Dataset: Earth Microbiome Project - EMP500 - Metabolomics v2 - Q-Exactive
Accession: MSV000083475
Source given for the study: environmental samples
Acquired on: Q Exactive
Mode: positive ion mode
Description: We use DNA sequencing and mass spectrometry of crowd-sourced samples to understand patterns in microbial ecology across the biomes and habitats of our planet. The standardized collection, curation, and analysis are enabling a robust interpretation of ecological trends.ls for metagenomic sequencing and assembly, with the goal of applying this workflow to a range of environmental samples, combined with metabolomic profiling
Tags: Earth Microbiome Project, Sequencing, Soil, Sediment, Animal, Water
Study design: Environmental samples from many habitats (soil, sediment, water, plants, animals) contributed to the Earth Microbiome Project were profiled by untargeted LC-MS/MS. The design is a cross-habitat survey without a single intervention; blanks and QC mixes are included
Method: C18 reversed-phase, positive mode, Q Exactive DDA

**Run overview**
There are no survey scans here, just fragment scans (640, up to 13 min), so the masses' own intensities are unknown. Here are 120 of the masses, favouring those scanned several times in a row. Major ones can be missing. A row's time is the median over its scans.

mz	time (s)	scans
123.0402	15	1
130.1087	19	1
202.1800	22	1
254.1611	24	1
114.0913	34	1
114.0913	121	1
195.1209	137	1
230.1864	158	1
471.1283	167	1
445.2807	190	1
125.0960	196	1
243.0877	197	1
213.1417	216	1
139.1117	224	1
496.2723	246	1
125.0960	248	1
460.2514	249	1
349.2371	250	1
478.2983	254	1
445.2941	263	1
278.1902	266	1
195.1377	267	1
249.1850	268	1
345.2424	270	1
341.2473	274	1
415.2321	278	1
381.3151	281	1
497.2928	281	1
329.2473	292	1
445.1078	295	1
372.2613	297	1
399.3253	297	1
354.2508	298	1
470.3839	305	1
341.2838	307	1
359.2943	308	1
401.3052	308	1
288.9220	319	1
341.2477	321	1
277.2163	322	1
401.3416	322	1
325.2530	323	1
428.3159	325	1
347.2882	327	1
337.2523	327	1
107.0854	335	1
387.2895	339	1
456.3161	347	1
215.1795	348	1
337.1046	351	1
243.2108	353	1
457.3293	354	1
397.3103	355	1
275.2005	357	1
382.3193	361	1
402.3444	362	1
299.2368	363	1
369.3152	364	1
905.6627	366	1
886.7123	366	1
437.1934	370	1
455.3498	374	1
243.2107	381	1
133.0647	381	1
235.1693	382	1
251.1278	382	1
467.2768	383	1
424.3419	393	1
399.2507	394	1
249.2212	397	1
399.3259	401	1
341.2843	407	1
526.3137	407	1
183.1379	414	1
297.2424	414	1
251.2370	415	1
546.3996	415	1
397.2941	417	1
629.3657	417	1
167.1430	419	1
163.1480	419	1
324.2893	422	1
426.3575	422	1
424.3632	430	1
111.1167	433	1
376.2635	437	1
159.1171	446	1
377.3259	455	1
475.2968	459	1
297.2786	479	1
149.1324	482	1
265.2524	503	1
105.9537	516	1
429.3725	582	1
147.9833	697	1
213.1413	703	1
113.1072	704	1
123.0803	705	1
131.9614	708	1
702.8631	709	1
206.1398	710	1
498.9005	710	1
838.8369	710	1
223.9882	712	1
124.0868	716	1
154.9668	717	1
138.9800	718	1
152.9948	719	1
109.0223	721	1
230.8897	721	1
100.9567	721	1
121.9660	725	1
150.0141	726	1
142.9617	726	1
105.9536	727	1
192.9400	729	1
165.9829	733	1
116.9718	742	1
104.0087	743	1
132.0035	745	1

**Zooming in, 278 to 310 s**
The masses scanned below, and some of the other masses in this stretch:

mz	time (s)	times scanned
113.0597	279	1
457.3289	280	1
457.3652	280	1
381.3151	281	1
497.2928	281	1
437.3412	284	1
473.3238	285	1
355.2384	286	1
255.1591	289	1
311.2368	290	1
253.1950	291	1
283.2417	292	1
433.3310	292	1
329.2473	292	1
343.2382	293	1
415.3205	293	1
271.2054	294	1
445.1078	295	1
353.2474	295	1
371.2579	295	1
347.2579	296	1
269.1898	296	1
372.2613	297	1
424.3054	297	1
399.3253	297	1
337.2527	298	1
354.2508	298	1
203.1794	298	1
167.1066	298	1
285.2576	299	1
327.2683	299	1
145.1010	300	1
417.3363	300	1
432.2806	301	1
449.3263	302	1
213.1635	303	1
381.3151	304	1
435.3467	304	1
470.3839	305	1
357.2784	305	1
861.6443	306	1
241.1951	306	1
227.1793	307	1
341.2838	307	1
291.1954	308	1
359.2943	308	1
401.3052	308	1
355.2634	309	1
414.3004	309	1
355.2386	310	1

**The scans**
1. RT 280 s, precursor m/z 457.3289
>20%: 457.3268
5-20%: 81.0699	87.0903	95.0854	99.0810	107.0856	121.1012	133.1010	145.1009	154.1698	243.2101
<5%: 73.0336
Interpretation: Tentative composition C27H46NaO4+. Another ion of the same compound would help confirm this.
Peak assignments: m/z 457.3268 C27H46NaO4+ precursor; m/z 243.2101 C18H27+; m/z 145.1009 C11H13+; m/z 133.1010 C10H13+; m/z 121.1012 C9H13+; m/z 107.0856 C8H11+; m/z 99.0810 C6H11O+; m/z 95.0854 C7H11+; m/z 81.0699 C6H9+

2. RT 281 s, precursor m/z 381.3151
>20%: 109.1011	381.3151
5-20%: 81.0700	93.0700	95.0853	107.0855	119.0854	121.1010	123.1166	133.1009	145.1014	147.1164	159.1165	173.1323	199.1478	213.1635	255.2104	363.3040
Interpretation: The ion is C27H41O+. Class: Steroids and steroid derivatives.
Peak assignments: m/z 381.3151 C27H41O+ precursor; m/z 363.3040 C27H39+ (loss of H2O); m/z 255.2104 C19H27+ (loss of C8H14O); m/z 213.1635 C16H21+ (loss of C11H20O); m/z 199.1478 C15H19+ (loss of C12H22O); m/z 173.1323 C13H17+; m/z 159.1165 C12H15+; m/z 147.1164 C11H15+; m/z 145.1014 C11H13+; m/z 133.1009 C10H13+; m/z 123.1166 C9H15+; m/z 121.1010 C9H13+; m/z 119.0854 C9H11+; m/z 109.1011 C8H13+; m/z 107.0855 C8H11+; m/z 95.0853 C7H11+; m/z 93.0700 C7H9+; m/z 81.0700 C6H9+

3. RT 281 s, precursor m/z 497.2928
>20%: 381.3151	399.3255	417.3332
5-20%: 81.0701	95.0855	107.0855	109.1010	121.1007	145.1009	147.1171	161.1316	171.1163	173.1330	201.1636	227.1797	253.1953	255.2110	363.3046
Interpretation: The ion is C27H45O6S+. Class: Steroids and steroid derivatives.
Peak assignments: m/z 399.3255 C27H43O2+ (loss of H2O4S); m/z 255.2110 C19H27+; m/z 253.1953 C19H25+; m/z 227.1797 C17H23+; m/z 201.1636 C15H21+; m/z 173.1330 C13H17+; m/z 171.1163 C13H15+; m/z 161.1316 C12H17+; m/z 147.1171 C11H15+; m/z 145.1009 C11H13+; m/z 121.1007 C9H13+; m/z 109.1010 C8H13+; m/z 107.0855 C8H11+; m/z 95.0855 C7H11+; m/z 81.0701 C6H9+

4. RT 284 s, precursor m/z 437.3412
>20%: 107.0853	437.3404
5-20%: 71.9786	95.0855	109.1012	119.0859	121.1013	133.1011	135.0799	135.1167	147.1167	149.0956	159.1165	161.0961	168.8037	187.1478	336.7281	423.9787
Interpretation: The ion is C30H45O2+.
Peak assignments: m/z 437.3404 C30H45O2+ precursor; m/z 187.1478 C14H19+; m/z 161.0961 C11H13O+; m/z 159.1165 C12H15+; m/z 149.0956 C10H13O+; m/z 147.1167 C11H15+; m/z 135.1167 C10H15+; m/z 135.0799 C9H11O+; m/z 133.1011 C10H13+; m/z 121.1013 C9H13+; m/z 119.0859 C9H11+; m/z 109.1012 C8H13+; m/z 107.0853 C8H11+; m/z 95.0855 C7H11+

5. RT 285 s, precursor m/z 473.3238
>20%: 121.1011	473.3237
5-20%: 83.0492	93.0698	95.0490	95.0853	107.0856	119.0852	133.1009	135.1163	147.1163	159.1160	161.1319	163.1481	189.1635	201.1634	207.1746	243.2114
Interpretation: By mass alone: 163.1481 C12H19+, 147.1163 C11H15+, 135.1163 C10H15+, 133.1009 C10H13+, 121.1011 C9H13+, 119.0852 C9H11+, 107.0856 C8H11+, 95.0853 C7H11+, 95.0490 C6H7O+, 93.0698 C7H9+, 83.0492 C5H7O+. No confident formula. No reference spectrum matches.

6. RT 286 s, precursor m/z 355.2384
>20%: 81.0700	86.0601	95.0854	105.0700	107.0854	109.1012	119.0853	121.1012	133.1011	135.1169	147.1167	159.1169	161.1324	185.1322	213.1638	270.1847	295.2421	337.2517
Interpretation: Tentative composition C22H31N2O2+. A better scan would help confirm this.
Peak assignments: m/z 270.1847 C18H24NO+ (loss of C4H7NO); m/z 213.1638 C16H21+ (loss of C6H10N2O2); m/z 185.1322 C14H17+ (loss of C8H14N2O2); m/z 161.1324 C12H17+ (loss of C10H14N2O2); m/z 159.1169 C12H15+ (loss of C10H16N2O2); m/z 147.1167 C11H15+; m/z 135.1169 C10H15+; m/z 133.1011 C10H13+; m/z 121.1012 C9H13+; m/z 119.0853 C9H11+; m/z 109.1012 C8H13+; m/z 107.0854 C8H11+; m/z 105.0700 C8H9+; m/z 95.0854 C7H11+; m/z 86.0601 C4H8NO+; m/z 81.0700 C6H9+

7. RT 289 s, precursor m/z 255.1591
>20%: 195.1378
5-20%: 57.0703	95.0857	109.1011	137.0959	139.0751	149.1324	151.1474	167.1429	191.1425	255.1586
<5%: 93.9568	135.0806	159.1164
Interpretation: Likely formula C14H22O4 ([M+H]+, ion C14H23O4+).
Peak assignments: m/z 255.1586 C14H23O4+ precursor; m/z 195.1378 C12H19O2+ (loss of C2H4O2); m/z 191.1425 C13H19O+ (loss of CH2O2 + H2O); m/z 167.1429 C11H19O+ (loss of C3H4O3); m/z 159.1164 C12H15+; m/z 151.1474 C11H19+ (loss of C3H4O4); m/z 149.1324 C11H17+ (loss of C3H6O4); m/z 139.0751 C8H11O2+ (loss of C6H12O2); m/z 137.0959 C9H13O+ (loss of C5H10O3); m/z 135.0806 C9H11O+ (loss of C5H12O3); m/z 109.1011 C8H13+ (loss of C6H10O4); m/z 95.0857 C7H11+ (loss of C7H12O4); m/z 57.0703 C4H9+ (loss of C10H14O4)

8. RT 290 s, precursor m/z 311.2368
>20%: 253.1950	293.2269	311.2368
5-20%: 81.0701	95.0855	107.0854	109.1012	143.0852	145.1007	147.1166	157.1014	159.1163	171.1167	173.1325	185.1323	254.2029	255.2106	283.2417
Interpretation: The ion is C22H31O+.
Peak assignments: m/z 311.2368 C22H31O+ precursor; m/z 293.2269 C22H29+ (loss of H2O); m/z 283.2417 C21H31+ (loss of CO); m/z 255.2106 C19H27+ (loss of C3H4O); m/z 254.2029 C19H26+•; m/z 253.1950 C19H25+ (loss of C3H6O); m/z 185.1323 C14H17+ (loss of C8H14O); m/z 173.1325 C13H17+ (loss of C9H14O); m/z 171.1167 C13H15+ (loss of C9H16O); m/z 159.1163 C12H15+ (loss of C10H16O); m/z 157.1014 C12H13+ (loss of C10H18O); m/z 147.1166 C11H15+ (loss of C11H16O); m/z 145.1007 C11H13+ (loss of C11H18O); m/z 143.0852 C11H11+ (loss of C11H20O); m/z 109.1012 C8H13+; m/z 107.0854 C8H11+; m/z 95.0855 C7H11+; m/z 81.0701 C6H9+

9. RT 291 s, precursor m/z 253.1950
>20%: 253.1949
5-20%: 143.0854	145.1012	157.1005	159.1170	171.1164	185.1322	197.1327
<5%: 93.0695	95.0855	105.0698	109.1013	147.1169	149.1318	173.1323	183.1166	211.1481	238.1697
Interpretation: The ion is C19H25+.
Peak assignments: m/z 253.1949 C19H25+ precursor; m/z 211.1481 C16H19+ (loss of C3H6); m/z 197.1327 C15H17+ (loss of C4H8); m/z 185.1322 C14H17+ (loss of C5H8); m/z 183.1166 C14H15+ (loss of C5H10); m/z 173.1323 C13H17+ (loss of C6H8); m/z 171.1164 C13H15+ (loss of C6H10); m/z 159.1170 C12H15+ (loss of C7H10); m/z 157.1005 C12H13+ (loss of C7H12); m/z 149.1318 C11H17+ (loss of C8H8); m/z 147.1169 C11H15+ (loss of C8H10); m/z 145.1012 C11H13+ (loss of C8H12); m/z 143.0854 C11H11+ (loss of C8H14); m/z 109.1013 C8H13+ (loss of C11H12); m/z 105.0698 C8H9+ (loss of C11H16); m/z 95.0855 C7H11+ (loss of C12H14); m/z 93.0695 C7H9+ (loss of C12H16)

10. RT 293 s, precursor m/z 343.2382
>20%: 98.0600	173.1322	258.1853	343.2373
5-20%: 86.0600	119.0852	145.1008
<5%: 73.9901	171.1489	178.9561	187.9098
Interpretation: Tentative composition C21H31N2O2+. A better scan would help confirm this.
Peak assignments: m/z 343.2373 C21H31N2O2+ precursor; m/z 258.1853 C17H24NO+ (loss of C4H7NO); m/z 173.1322 C13H17+ (loss of C8H14N2O2); m/z 171.1489 C9H19N2O+ (loss of C12H12O); m/z 145.1008 C11H13+ (loss of C10H18N2O2); m/z 119.0852 C9H11+; m/z 98.0600 C5H8NO+; m/z 86.0600 C4H8NO+

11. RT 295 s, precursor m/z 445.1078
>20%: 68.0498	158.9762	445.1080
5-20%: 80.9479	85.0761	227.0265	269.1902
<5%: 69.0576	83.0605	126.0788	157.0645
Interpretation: By mass alone: 85.0761 C4H9N2+, 68.0498 C4H6N+. Tentative formulas, best first: C23H23Cl2N2O3+, score 0.43. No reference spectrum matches.

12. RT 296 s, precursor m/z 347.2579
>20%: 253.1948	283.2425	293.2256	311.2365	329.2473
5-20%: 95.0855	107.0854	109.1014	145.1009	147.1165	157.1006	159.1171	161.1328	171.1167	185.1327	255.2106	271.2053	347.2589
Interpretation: The ion is C22H35O3+.
Peak assignments: m/z 347.2589 C22H35O3+ precursor; m/z 329.2473 C22H33O2+ (loss of H2O); m/z 311.2365 C22H31O+ (loss of 2 H2O); m/z 293.2256 C22H29+ (loss of 3 H2O); m/z 283.2425 C21H31+ (loss of CH2O2 + H2O); m/z 271.2053 C19H27O+ (loss of C3H8O2); m/z 255.2106 C19H27+ (loss of C3H8O3); m/z 253.1948 C19H25+; m/z 185.1327 C14H17+ (loss of C8H18O3); m/z 171.1167 C13H15+ (loss of C9H20O3); m/z 161.1328 C12H17+ (loss of C10H18O3); m/z 159.1171 C12H15+ (loss of C10H20O3); m/z 157.1006 C12H13+ (loss of C10H22O3); m/z 147.1165 C11H15+; m/z 145.1009 C11H13+; m/z 109.1014 C8H13+; m/z 107.0854 C8H11+; m/z 95.0855 C7H11+
Ranked candidates: CC12CCC(O)CC1(O)CCC1C2CCC2(C)C1CCC21CCC(O)O1 as [M+H-H2O]+ (5%); CC(C=O)C1CCC2C3CC4OC45CC(O)CCC5(C)C3CCC12C as [M+H]+ (in silico) (4%); CC(C=O)C1CCC2C3C(O)C=C4CC(O)CCC4(C)C3CCC12C as [M+H]+ (3%); other (88%)

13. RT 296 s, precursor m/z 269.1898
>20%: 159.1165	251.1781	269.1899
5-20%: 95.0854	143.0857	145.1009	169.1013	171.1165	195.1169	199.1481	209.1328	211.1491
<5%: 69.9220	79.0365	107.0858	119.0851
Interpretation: The ion is C19H25O+. Class: Steroids and steroid derivatives.
Peak assignments: m/z 269.1899 C19H25O+ precursor; m/z 209.1328 C16H17+ (loss of C3H8O); m/z 199.1481 C15H19+ (loss of C4H6O); m/z 195.1169 C15H15+ (loss of C4H10O); m/z 171.1165 C13H15+ (loss of C6H10O); m/z 169.1013 C13H13+ (loss of C6H12O); m/z 159.1165 C12H15+ (loss of C7H10O); m/z 145.1009 C11H13+ (loss of C8H12O); m/z 143.0857 C11H11+ (loss of C8H14O); m/z 119.0851 C9H11+ (loss of C10H14O); m/z 107.0858 C8H11+ (loss of C11H14O); m/z 95.0854 C7H11+ (loss of C12H14O)
Ranked candidates: CC12CCC=CC1=CCC1C2=CCC2(C)C(=O)CCC12 as [M+H]+ (9%); CC12CCC3C(=CC=C4CC(O)CCC43C)C1CCC2=O as [M+H-H2O]+ (6%); CC12CCC(O)CC1=CCC1C2CCC2(C)C(=O)CCC12O as [M+H-2H2O]+ (4%); other (81%)

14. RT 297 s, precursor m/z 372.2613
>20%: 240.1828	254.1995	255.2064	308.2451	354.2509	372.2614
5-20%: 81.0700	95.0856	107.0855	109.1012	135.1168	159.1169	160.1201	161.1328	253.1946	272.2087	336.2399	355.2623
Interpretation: The ion is C24H35O3+. The selected precursor is its M+1 isotope peak.

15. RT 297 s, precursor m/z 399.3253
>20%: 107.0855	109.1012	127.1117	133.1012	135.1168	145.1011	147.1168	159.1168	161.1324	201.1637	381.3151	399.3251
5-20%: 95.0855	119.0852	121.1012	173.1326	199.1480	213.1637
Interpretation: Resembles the [M+H-H2O]+ spectrum of 24-oxocholesterol (LMST01010133) (CC(C)C(=O)CCC(C)C1CCC2C3CC=C4CC(O)CCC4(C)C3CCC12C, m/z 383.3308); the precursor differs by +O. (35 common, 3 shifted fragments) Ion formula C27H43O2+. Suggests an extra oxygen (hydroxylated or oxidized form). The link is tentative.
Peak assignments: m/z 399.3251 C27H43O2+ precursor; m/z 381.3151 C27H41O+ (loss of H2O); m/z 213.1637 C16H21+ (loss of C11H22O2); m/z 201.1637 C15H21+ (loss of C12H22O2); m/z 199.1480 C15H19+; m/z 173.1326 C13H17+; m/z 161.1324 C12H17+; m/z 159.1168 C12H15+; m/z 147.1168 C11H15+; m/z 145.1011 C11H13+; m/z 135.1168 C10H15+; m/z 133.1012 C10H13+; m/z 127.1117 C8H15O+; m/z 121.1012 C9H13+; m/z 119.0852 C9H11+; m/z 109.1012 C8H13+; m/z 107.0855 C8H11+; m/z 95.0855 C7H11+

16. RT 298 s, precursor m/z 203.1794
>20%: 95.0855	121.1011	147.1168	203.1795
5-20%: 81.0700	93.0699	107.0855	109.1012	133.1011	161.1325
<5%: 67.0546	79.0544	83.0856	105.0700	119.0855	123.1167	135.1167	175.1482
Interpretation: The ion is C15H23+.
Peak assignments: m/z 203.1795 C15H23+ precursor; m/z 175.1482 C13H19+ (loss of C2H4); m/z 161.1325 C12H17+ (loss of C3H6); m/z 147.1168 C11H15+ (loss of C4H8); m/z 135.1167 C10H15+ (loss of C5H8); m/z 133.1011 C10H13+ (loss of C5H10); m/z 123.1167 C9H15+ (loss of C6H8); m/z 121.1011 C9H13+ (loss of C6H10); m/z 119.0855 C9H11+ (loss of C6H12); m/z 109.1012 C8H13+ (loss of C7H10); m/z 107.0855 C8H11+ (loss of C7H12); m/z 105.0700 C8H9+ (loss of C7H14); m/z 95.0855 C7H11+ (loss of C8H12); m/z 93.0699 C7H9+ (loss of C8H14); m/z 83.0856 C6H11+ (loss of C9H12); m/z 81.0700 C6H9+ (loss of C9H14); m/z 79.0544 C6H7+ (loss of C9H16); m/z 67.0546 C5H7+ (loss of C10H16)

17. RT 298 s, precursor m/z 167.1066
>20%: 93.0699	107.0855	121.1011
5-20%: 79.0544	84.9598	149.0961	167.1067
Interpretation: The ion is C10H15O2+.
Peak assignments: m/z 167.1067 C10H15O2+ precursor; m/z 149.0961 C10H13O+ (loss of H2O); m/z 121.1011 C9H13+ (loss of CH2O2); m/z 107.0855 C8H11+ (loss of C2H4O2); m/z 93.0699 C7H9+ (loss of C3H6O2); m/z 79.0544 C6H7+ (loss of C4H8O2)

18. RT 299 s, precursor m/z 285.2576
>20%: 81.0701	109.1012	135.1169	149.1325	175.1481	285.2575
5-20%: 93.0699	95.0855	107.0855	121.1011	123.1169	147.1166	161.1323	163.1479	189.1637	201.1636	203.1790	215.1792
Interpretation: The ion is C21H33+. Class: Steroids and steroid derivatives.
Peak assignments: m/z 285.2575 C21H33+ precursor; m/z 215.1792 C16H23+ (loss of C5H10); m/z 203.1790 C15H23+ (loss of C6H10); m/z 201.1636 C15H21+ (loss of C6H12); m/z 189.1637 C14H21+ (loss of C7H12); m/z 175.1481 C13H19+ (loss of C8H14); m/z 163.1479 C12H19+ (loss of C9H14); m/z 161.1323 C12H17+ (loss of C9H16); m/z 149.1325 C11H17+ (loss of C10H16); m/z 147.1166 C11H15+ (loss of C10H18); m/z 135.1169 C10H15+ (loss of C11H18); m/z 123.1169 C9H15+ (loss of C12H18); m/z 121.1011 C9H13+ (loss of C12H20); m/z 109.1012 C8H13+ (loss of C13H20); m/z 107.0855 C8H11+ (loss of C13H22); m/z 95.0855 C7H11+ (loss of C14H22); m/z 93.0699 C7H9+ (loss of C14H24); m/z 81.0701 C6H9+
Ranked candidates: pregnanediol, CC(O)C1CCC2C3CCC4CC(O)CCC4(C)C3CCC12C as [M+H-2H2O]+ (46%); 5alpha-pregnene-3beta-ol, C=CC1CCC2C3CCC4CC(O)CCC4(C)C3CCC12C as [M+H-H2O]+ (4%); other (50%)

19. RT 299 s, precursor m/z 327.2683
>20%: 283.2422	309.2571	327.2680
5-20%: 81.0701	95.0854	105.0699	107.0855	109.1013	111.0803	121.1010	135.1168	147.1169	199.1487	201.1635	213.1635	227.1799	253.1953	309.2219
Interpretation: The ion is C23H35O+. Class: Steroids and steroid derivatives.
Peak assignments: m/z 327.2680 C23H35O+ precursor; m/z 309.2571 C23H33+ (loss of H2O); m/z 283.2422 C21H31+ (loss of C2H4O); m/z 253.1953 C19H25+ (loss of C4H10O); m/z 227.1799 C17H23+ (loss of C6H12O); m/z 213.1635 C16H21+ (loss of C7H14O); m/z 201.1635 C15H21+ (loss of C8H14O); m/z 199.1487 C15H19+ (loss of C8H16O); m/z 147.1169 C11H15+ (loss of C12H20O); m/z 135.1168 C10H15+ (loss of C13H20O); m/z 121.1010 C9H13+; m/z 111.0803 C7H11O+; m/z 109.1013 C8H13+; m/z 107.0855 C8H11+; m/z 105.0699 C8H9+; m/z 95.0854 C7H11+; m/z 81.0701 C6H9+
Ranked candidates: C#CC(C)C1CCC2C3CC=C4CC(O)CCC4(C)C3CCC12C as [M+H]+ (5%); C=C1C=CCC23CCC4C(CCC5CC(O)CCC54C)C2CCC13 as [M+H]+ (4%); CC12CCC(O)CC1=CCC1C2CCC2(C)C(CCCC=O)CCC12 as [M+H-H2O]+ (3%); other (88%)

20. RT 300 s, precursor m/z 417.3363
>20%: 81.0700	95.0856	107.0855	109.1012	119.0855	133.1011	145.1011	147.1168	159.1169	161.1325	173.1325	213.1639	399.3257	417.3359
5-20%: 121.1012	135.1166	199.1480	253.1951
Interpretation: The ion is C27H45O3+. Class: Steroids and steroid derivatives.
Peak assignments: m/z 417.3359 C27H45O3+ precursor; m/z 399.3257 C27H43O2+ (loss of H2O); m/z 213.1639 C16H21+; m/z 199.1480 C15H19+; m/z 173.1325 C13H17+; m/z 161.1325 C12H17+; m/z 159.1169 C12H15+; m/z 147.1168 C11H15+; m/z 145.1011 C11H13+; m/z 135.1166 C10H15+; m/z 133.1011 C10H13+; m/z 121.1012 C9H13+; m/z 119.0855 C9H11+; m/z 109.1012 C8H13+; m/z 107.0855 C8H11+; m/z 95.0856 C7H11+; m/z 81.0700 C6H9+

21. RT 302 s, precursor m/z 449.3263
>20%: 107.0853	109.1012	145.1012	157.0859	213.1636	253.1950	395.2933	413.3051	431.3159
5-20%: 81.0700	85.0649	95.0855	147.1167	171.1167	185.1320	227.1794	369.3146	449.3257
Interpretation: The ion is C27H45O5+.
Peak assignments: m/z 449.3257 C27H45O5+ precursor; m/z 431.3159 C27H43O4+ (loss of H2O); m/z 413.3051 C27H41O3+ (loss of 2 H2O); m/z 395.2933 C27H39O2+ (loss of 3 H2O); m/z 369.3146 C26H41O+ (loss of CH4O4); m/z 227.1794 C17H23+; m/z 213.1636 C16H21+; m/z 185.1320 C14H17+; m/z 171.1167 C13H15+; m/z 157.0859 C8H13O3+; m/z 147.1167 C11H15+; m/z 145.1012 C11H13+; m/z 109.1012 C8H13+; m/z 107.0853 C8H11+; m/z 95.0855 C7H11+; m/z 85.0649 C5H9O+; m/z 81.0700 C6H9+

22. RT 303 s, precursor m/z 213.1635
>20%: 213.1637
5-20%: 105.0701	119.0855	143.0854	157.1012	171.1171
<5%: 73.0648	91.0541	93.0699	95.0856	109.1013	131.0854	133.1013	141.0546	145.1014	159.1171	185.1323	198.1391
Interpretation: The ion is C16H21+.
Peak assignments: m/z 213.1637 C16H21+ precursor; m/z 185.1323 C14H17+ (loss of C2H4); m/z 171.1171 C13H15+ (loss of C3H6); m/z 159.1171 C12H15+ (loss of C4H6); m/z 157.1012 C12H13+ (loss of C4H8); m/z 145.1014 C11H13+ (loss of C5H8); m/z 143.0854 C11H11+ (loss of C5H10); m/z 133.1013 C10H13+ (loss of C6H8); m/z 131.0854 C10H11+ (loss of C6H10); m/z 119.0855 C9H11+ (loss of C7H10); m/z 109.1013 C8H13+ (loss of C8H8); m/z 105.0701 C8H9+ (loss of C8H12); m/z 95.0856 C7H11+ (loss of C9H10); m/z 93.0699 C7H9+ (loss of C9H12); m/z 91.0541 C7H7+ (loss of C9H14)

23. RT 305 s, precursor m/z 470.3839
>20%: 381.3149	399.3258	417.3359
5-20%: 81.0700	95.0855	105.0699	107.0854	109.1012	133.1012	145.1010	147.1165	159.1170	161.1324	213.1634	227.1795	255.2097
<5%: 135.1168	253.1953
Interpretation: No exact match. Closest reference: trihydroxycholestanoic acid, CC(CCCC(C)C1CCC2C3C(O)CC4CC(O)CCC4(C)C3CC(O)C12C)C(=O)O ([M+NH4]+ 468.3684), shifted by +2.0157 (+H2). 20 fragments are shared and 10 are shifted. Ion C27H52NO5+, neutral C27H48O5. Reads as two more hydrogens (a reduced form). The scaffold is a hypothesis.
Peak assignments: m/z 417.3359 C27H45O3+ (loss of 2 H2O + NH3); m/z 399.3258 C27H43O2+; m/z 381.3149 C27H41O+; m/z 255.2097 C19H27+; m/z 253.1953 C19H25+; m/z 227.1795 C17H23+; m/z 213.1634 C16H21+; m/z 161.1324 C12H17+; m/z 159.1170 C12H15+; m/z 147.1165 C11H15+; m/z 145.1010 C11H13+; m/z 135.1168 C10H15+; m/z 133.1012 C10H13+; m/z 109.1012 C8H13+; m/z 107.0854 C8H11+; m/z 105.0699 C8H9+; m/z 95.0855 C7H11+; m/z 81.0700 C6H9+

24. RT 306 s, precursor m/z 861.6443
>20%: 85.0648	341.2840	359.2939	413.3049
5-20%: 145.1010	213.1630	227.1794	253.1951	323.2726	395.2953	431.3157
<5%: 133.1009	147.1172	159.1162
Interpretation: By mass alone: 145.1010 C11H13+, 85.0648 C5H9O+. No confident formula. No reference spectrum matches.

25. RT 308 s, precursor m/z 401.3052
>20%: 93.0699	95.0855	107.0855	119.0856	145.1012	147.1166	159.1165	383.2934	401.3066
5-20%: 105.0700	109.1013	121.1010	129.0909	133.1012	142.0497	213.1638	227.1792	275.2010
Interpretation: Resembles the [M+H-2H2O]+ spectrum of Muricholic acid (CC(CCC(=O)O)C1CCC2C3C(O)C(O)C4CC(O)CCC4(C)C3CCC12C, m/z 373.2737); the precursor differs by +C2H4. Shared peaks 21, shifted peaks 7. Ion formula C26H41O3+. The formula is firmer than the structure.
Peak assignments: m/z 401.3066 C26H41O3+ precursor; m/z 383.2934 C26H39O2+ (loss of H2O); m/z 227.1792 C17H23+ (loss of C9H18O3); m/z 213.1638 C16H21+ (loss of C10H20O3); m/z 159.1165 C12H15+; m/z 147.1166 C11H15+; m/z 145.1012 C11H13+; m/z 133.1012 C10H13+; m/z 129.0909 C7H13O2+; m/z 121.1010 C9H13+; m/z 119.0856 C9H11+; m/z 109.1013 C8H13+; m/z 107.0855 C8H11+; m/z 105.0700 C8H9+; m/z 95.0855 C7H11+; m/z 93.0699 C7H9+

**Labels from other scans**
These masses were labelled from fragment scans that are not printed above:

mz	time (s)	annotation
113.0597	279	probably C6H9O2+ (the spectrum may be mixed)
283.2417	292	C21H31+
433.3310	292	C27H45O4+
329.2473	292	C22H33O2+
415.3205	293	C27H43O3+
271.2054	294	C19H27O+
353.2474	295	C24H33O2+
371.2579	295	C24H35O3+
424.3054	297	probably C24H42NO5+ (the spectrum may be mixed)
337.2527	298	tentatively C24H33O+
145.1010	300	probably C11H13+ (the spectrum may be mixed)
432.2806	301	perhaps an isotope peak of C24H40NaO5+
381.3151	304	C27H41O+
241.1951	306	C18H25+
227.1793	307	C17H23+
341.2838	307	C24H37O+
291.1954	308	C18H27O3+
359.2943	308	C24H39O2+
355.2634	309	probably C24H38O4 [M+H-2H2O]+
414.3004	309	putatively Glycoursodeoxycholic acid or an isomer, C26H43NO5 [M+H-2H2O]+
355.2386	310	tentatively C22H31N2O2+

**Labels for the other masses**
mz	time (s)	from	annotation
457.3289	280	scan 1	tentatively C27H46NaO4+
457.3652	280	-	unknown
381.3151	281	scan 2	C27H41O+
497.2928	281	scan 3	C27H45O6S+
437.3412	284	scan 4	C30H45O2+
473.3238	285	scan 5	unknown
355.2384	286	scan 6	tentatively C22H31N2O2+
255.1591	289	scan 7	probably C14H22O4 [M+H]+
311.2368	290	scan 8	C22H31O+
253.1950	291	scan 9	C19H25+
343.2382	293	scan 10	tentatively C21H31N2O2+
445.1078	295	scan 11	unknown
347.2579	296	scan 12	C22H35O3+
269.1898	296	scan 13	C19H25O+
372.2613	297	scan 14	perhaps an isotope peak of C24H35O3+
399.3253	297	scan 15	C27H43O2+
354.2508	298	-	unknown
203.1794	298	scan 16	C15H23+
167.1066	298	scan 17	C10H15O2+
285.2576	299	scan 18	C21H33+
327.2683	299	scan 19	C23H35O+
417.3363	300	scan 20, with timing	probably [M+H-2H2O]+ of the molecule that gives 470.3839 (C27H48O5)
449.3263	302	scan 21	C27H45O5+
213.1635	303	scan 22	C16H21+
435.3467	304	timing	probably [M+H-H2O]+ of the molecule that gives 470.3839 (C27H48O5)
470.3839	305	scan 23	probably C27H48O5 [M+NH4]+
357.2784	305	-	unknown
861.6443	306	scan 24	unknown
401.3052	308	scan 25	C26H41O3+

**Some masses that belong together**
- At 305 s, 3 masses probably come from one molecule, C27H48O5: 470.3839 [M+NH4]+, 435.3467 [M+H-H2O]+ and 417.3363 [M+H-2H2O]+.